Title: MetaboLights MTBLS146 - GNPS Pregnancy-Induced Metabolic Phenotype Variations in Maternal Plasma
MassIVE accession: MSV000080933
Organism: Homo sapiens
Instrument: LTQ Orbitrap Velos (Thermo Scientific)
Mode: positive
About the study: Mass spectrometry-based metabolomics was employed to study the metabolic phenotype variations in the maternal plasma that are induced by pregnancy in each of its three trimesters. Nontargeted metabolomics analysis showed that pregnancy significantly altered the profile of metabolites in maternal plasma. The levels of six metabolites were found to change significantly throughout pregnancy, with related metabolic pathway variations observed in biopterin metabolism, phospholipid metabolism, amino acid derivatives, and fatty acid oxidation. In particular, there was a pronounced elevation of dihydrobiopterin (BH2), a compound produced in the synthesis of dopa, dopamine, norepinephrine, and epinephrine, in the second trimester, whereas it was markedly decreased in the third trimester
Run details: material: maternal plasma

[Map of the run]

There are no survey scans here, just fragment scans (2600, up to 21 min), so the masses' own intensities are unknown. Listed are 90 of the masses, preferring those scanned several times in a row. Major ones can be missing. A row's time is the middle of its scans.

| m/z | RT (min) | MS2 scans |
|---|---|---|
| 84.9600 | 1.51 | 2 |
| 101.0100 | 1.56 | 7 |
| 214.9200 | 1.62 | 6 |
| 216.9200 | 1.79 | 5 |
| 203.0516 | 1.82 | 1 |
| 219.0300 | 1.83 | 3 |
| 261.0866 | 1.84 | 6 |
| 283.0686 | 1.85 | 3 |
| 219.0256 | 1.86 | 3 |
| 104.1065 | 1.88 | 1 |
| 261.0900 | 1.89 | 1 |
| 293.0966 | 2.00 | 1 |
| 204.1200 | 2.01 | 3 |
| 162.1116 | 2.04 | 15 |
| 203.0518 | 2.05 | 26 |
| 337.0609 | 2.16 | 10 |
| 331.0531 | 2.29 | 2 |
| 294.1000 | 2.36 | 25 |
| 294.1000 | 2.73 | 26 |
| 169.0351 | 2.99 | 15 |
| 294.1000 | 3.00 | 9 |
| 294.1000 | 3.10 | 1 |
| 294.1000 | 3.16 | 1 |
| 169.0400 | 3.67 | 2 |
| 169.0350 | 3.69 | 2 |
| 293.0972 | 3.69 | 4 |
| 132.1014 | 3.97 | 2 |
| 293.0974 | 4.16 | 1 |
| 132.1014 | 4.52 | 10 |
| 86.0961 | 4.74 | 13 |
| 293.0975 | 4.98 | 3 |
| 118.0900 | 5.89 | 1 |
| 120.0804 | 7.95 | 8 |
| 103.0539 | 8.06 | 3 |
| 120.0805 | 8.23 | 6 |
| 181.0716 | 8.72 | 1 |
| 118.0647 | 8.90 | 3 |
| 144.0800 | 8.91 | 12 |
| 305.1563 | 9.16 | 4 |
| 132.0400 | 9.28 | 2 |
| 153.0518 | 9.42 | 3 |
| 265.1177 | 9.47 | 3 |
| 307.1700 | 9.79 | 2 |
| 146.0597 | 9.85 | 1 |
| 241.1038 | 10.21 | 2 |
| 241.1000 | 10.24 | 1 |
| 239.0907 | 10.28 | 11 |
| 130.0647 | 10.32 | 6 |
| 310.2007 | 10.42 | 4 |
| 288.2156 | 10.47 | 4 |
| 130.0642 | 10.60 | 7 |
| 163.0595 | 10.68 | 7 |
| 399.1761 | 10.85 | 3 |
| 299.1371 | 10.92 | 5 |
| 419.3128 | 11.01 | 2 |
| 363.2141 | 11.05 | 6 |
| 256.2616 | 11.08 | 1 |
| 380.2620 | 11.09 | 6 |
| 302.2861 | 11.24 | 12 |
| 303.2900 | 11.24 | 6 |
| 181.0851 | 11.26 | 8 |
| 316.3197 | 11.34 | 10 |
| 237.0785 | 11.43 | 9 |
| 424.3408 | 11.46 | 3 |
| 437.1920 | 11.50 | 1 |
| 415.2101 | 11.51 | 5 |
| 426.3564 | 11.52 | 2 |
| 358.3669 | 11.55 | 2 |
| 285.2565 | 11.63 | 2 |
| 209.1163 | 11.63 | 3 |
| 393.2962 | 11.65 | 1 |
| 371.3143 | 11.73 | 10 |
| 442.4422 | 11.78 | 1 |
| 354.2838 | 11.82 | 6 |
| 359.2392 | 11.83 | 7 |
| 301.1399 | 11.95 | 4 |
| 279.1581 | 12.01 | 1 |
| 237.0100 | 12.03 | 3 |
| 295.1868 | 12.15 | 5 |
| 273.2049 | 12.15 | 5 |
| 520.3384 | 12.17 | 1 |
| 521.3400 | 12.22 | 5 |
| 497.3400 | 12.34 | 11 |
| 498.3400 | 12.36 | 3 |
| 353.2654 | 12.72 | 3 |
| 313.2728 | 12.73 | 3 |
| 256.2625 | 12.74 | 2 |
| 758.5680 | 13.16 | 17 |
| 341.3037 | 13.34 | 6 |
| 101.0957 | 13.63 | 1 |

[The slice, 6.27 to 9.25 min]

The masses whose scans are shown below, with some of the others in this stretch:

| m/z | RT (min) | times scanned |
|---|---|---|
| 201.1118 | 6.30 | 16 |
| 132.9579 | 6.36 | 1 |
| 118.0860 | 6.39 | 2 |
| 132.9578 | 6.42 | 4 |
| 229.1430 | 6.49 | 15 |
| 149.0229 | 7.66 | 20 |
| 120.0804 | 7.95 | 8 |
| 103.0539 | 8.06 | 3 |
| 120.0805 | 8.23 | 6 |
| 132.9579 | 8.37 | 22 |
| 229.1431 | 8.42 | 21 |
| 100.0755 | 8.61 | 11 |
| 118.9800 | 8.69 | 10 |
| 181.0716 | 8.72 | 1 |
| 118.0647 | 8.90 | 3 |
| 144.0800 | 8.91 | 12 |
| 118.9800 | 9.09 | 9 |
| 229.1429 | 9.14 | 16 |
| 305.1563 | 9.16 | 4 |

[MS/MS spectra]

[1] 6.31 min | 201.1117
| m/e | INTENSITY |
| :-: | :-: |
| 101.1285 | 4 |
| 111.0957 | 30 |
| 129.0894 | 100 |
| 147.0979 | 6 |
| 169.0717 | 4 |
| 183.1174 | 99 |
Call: Ion formula probably C10H17O4+. A better scan would help confirm this. Much of the strong signal is not assigned to this ion.

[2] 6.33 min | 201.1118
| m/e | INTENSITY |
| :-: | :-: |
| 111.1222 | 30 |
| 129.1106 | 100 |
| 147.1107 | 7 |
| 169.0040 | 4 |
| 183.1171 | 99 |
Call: Ion formula probably C10H17O4+. A better scan would help confirm this. Much of the strong signal is not assigned to this ion.

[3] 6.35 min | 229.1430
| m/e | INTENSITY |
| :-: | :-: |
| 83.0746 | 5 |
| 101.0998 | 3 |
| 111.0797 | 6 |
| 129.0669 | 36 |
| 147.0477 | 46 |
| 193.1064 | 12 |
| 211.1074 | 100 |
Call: Ion formula probably C12H21O4+. A better scan would help confirm this. Much of the strong signal is not assigned to this ion.

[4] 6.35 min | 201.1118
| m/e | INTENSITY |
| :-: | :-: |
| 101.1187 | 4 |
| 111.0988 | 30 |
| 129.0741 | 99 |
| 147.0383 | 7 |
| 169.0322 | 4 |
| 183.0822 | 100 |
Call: Ion formula probably C10H17O4+. A better scan would help confirm this. Much of the strong signal is not assigned to this ion.

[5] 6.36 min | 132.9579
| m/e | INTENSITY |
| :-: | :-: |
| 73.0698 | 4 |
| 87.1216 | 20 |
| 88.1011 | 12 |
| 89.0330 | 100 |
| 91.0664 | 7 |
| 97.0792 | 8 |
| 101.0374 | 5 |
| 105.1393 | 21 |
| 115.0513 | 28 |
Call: Reads as inorganic or metal-containing ion. A better scan would help confirm this.

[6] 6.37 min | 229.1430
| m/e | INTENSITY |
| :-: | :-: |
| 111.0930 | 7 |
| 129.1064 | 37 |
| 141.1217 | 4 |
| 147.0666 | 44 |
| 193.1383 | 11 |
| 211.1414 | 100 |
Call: Ion formula probably C12H21O4+. A better scan would help confirm this. Much of the strong signal is not assigned to this ion.

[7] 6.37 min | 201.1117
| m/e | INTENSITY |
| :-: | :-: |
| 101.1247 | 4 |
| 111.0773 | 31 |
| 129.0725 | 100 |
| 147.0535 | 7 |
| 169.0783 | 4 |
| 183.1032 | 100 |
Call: Ion formula probably C10H17O4+. A better scan would help confirm this. Much of the strong signal is not assigned to this ion.

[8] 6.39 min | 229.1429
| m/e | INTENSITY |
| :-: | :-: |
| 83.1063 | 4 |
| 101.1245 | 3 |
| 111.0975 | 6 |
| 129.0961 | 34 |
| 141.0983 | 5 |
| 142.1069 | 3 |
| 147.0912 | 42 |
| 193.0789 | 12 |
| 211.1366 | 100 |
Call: Composition C12H21O4+; not identified further. A better scan would help confirm this. Much of the strong signal is not assigned to this ion.

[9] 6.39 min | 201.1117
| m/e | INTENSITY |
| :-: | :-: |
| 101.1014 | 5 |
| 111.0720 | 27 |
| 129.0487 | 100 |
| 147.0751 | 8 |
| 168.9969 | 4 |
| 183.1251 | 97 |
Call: Ion formula probably C10H17O4+. A better scan would help confirm this. Much of the strong signal is not assigned to this ion.

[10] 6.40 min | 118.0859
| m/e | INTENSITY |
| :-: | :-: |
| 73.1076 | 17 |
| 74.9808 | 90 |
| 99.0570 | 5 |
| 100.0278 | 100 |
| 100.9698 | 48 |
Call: Ion formula probably C5H12NO2+. Much of the strong signal is not assigned to this ion.

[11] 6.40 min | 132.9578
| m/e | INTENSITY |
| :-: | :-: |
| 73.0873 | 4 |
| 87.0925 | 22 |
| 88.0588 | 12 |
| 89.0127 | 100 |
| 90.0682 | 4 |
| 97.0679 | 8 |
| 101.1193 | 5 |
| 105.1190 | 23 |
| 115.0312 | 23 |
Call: Reads as inorganic or metal-containing ion. A better scan would help confirm this.

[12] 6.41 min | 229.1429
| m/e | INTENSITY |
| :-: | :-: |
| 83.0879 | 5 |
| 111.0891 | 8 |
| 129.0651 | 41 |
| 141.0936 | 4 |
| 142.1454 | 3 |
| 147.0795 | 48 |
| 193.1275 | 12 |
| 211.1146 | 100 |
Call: Ion formula probably C12H21O4+. A better scan would help confirm this. Much of the strong signal is not assigned to this ion.

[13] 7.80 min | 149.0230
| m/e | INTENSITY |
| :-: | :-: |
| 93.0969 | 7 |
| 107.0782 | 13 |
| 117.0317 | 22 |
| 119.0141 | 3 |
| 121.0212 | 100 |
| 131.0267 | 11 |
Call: Ion formula probably C8H5O3+. A better scan would help confirm this. Much of the strong signal is not assigned to this ion.

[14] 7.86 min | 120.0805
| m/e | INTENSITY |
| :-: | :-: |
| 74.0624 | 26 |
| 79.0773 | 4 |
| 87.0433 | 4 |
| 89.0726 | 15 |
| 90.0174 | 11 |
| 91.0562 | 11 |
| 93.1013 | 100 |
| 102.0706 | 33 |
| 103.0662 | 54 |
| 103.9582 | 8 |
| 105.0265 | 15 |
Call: Ion formula probably C8H10N+. A better scan would help confirm this. Much of the strong signal is not assigned to this ion.

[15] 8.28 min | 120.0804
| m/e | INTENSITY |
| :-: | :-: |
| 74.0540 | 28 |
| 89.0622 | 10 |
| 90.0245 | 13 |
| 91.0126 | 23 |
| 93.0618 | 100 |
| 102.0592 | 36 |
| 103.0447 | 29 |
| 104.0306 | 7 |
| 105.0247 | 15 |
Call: Ion formula probably C8H10N+. A better scan would help confirm this. Much of the strong signal is not assigned to this ion.

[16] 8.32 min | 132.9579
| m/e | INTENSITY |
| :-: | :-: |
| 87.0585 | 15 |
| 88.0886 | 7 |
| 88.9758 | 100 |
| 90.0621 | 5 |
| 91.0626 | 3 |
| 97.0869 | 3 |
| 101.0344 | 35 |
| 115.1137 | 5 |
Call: Reads as inorganic or metal-containing ion. A better scan would help confirm this.

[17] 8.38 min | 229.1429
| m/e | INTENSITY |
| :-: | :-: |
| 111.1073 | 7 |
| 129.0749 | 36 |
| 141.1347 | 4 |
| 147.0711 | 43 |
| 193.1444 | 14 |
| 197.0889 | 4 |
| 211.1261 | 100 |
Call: Ion formula probably C12H21O4+. A better scan would help confirm this. Much of the strong signal is not assigned to this ion.

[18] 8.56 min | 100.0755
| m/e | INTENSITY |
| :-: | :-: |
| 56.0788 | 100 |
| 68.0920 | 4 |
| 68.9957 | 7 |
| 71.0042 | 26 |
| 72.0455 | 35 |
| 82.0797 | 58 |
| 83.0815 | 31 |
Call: Ion formula probably C5H10NO+. Much of the strong signal is not assigned to this ion.

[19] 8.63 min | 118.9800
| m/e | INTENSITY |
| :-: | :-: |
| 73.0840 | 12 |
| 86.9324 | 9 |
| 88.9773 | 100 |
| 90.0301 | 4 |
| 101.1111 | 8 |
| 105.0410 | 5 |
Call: Reads as inorganic or metal-containing ion. A better scan would help confirm this.

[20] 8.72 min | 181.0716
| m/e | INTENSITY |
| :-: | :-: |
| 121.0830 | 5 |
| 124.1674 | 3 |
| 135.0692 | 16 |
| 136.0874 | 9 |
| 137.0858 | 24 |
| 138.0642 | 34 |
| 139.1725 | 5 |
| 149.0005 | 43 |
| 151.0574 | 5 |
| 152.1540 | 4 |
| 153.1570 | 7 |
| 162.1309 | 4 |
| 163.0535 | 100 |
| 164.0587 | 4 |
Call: Ion formula probably C7H9N4O2+. Much of the strong signal is not assigned to this ion.

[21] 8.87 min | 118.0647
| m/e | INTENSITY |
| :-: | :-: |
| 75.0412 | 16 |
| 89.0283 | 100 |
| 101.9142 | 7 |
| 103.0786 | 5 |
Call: Ion formula probably C8H8N+. A better scan would help confirm this. Much of the strong signal is not assigned to this ion.

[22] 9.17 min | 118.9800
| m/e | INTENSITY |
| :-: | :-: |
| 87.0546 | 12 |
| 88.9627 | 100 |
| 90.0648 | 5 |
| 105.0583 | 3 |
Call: Reads as inorganic or metal-containing ion. A better scan would help confirm this.

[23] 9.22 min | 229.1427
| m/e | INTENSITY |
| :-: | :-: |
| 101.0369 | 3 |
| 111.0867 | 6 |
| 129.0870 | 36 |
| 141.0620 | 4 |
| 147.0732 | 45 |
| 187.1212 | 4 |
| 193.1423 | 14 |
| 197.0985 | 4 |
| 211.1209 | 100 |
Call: Ion formula probably C12H21O4+. A better scan would help confirm this. Much of the strong signal is not assigned to this ion.

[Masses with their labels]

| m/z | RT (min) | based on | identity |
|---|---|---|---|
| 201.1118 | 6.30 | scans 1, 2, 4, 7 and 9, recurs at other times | tentatively C10H17O4+ (the spectrum may be mixed) (perhaps background, or a peak's tail) |
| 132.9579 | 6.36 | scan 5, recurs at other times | probably an inorganic or metal-containing ion (perhaps background, or a peak's tail) |
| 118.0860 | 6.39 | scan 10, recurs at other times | tentatively C5H12NO2+ (the spectrum may be mixed) (perhaps background, or a peak's tail) |
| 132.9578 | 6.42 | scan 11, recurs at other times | probably an inorganic or metal-containing ion (perhaps background, or a peak's tail) |
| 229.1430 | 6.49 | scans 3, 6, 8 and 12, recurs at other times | tentatively C12H21O4+ (the spectrum may be mixed) (perhaps background, or a peak's tail) |
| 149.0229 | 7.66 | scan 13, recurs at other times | tentatively C8H5O3+ (the spectrum may be mixed) (perhaps background, or a peak's tail) |
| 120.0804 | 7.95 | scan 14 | tentatively C8H10N+ (the spectrum may be mixed) |
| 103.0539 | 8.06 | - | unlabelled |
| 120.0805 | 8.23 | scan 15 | tentatively C8H10N+ (the spectrum may be mixed) |
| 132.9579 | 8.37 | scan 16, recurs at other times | probably an inorganic or metal-containing ion (perhaps background, or a peak's tail) |
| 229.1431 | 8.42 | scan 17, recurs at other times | tentatively C12H21O4+ (the spectrum may be mixed) (perhaps background, or a peak's tail) |
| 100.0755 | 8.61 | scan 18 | tentatively C5H10NO+ (the spectrum may be mixed) |
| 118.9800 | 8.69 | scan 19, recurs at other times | probably an inorganic or metal-containing ion (perhaps background, or a peak's tail) |
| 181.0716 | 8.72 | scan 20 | tentatively C7H9N4O2+ (the spectrum may be mixed) |
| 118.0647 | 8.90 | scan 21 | tentatively C8H8N+ (the spectrum may be mixed) |
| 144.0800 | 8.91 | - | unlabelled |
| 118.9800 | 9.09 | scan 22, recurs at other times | probably an inorganic or metal-containing ion (perhaps background, or a peak's tail) |
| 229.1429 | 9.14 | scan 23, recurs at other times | tentatively C12H21O4+ (the spectrum may be mixed) (perhaps background, or a peak's tail) |
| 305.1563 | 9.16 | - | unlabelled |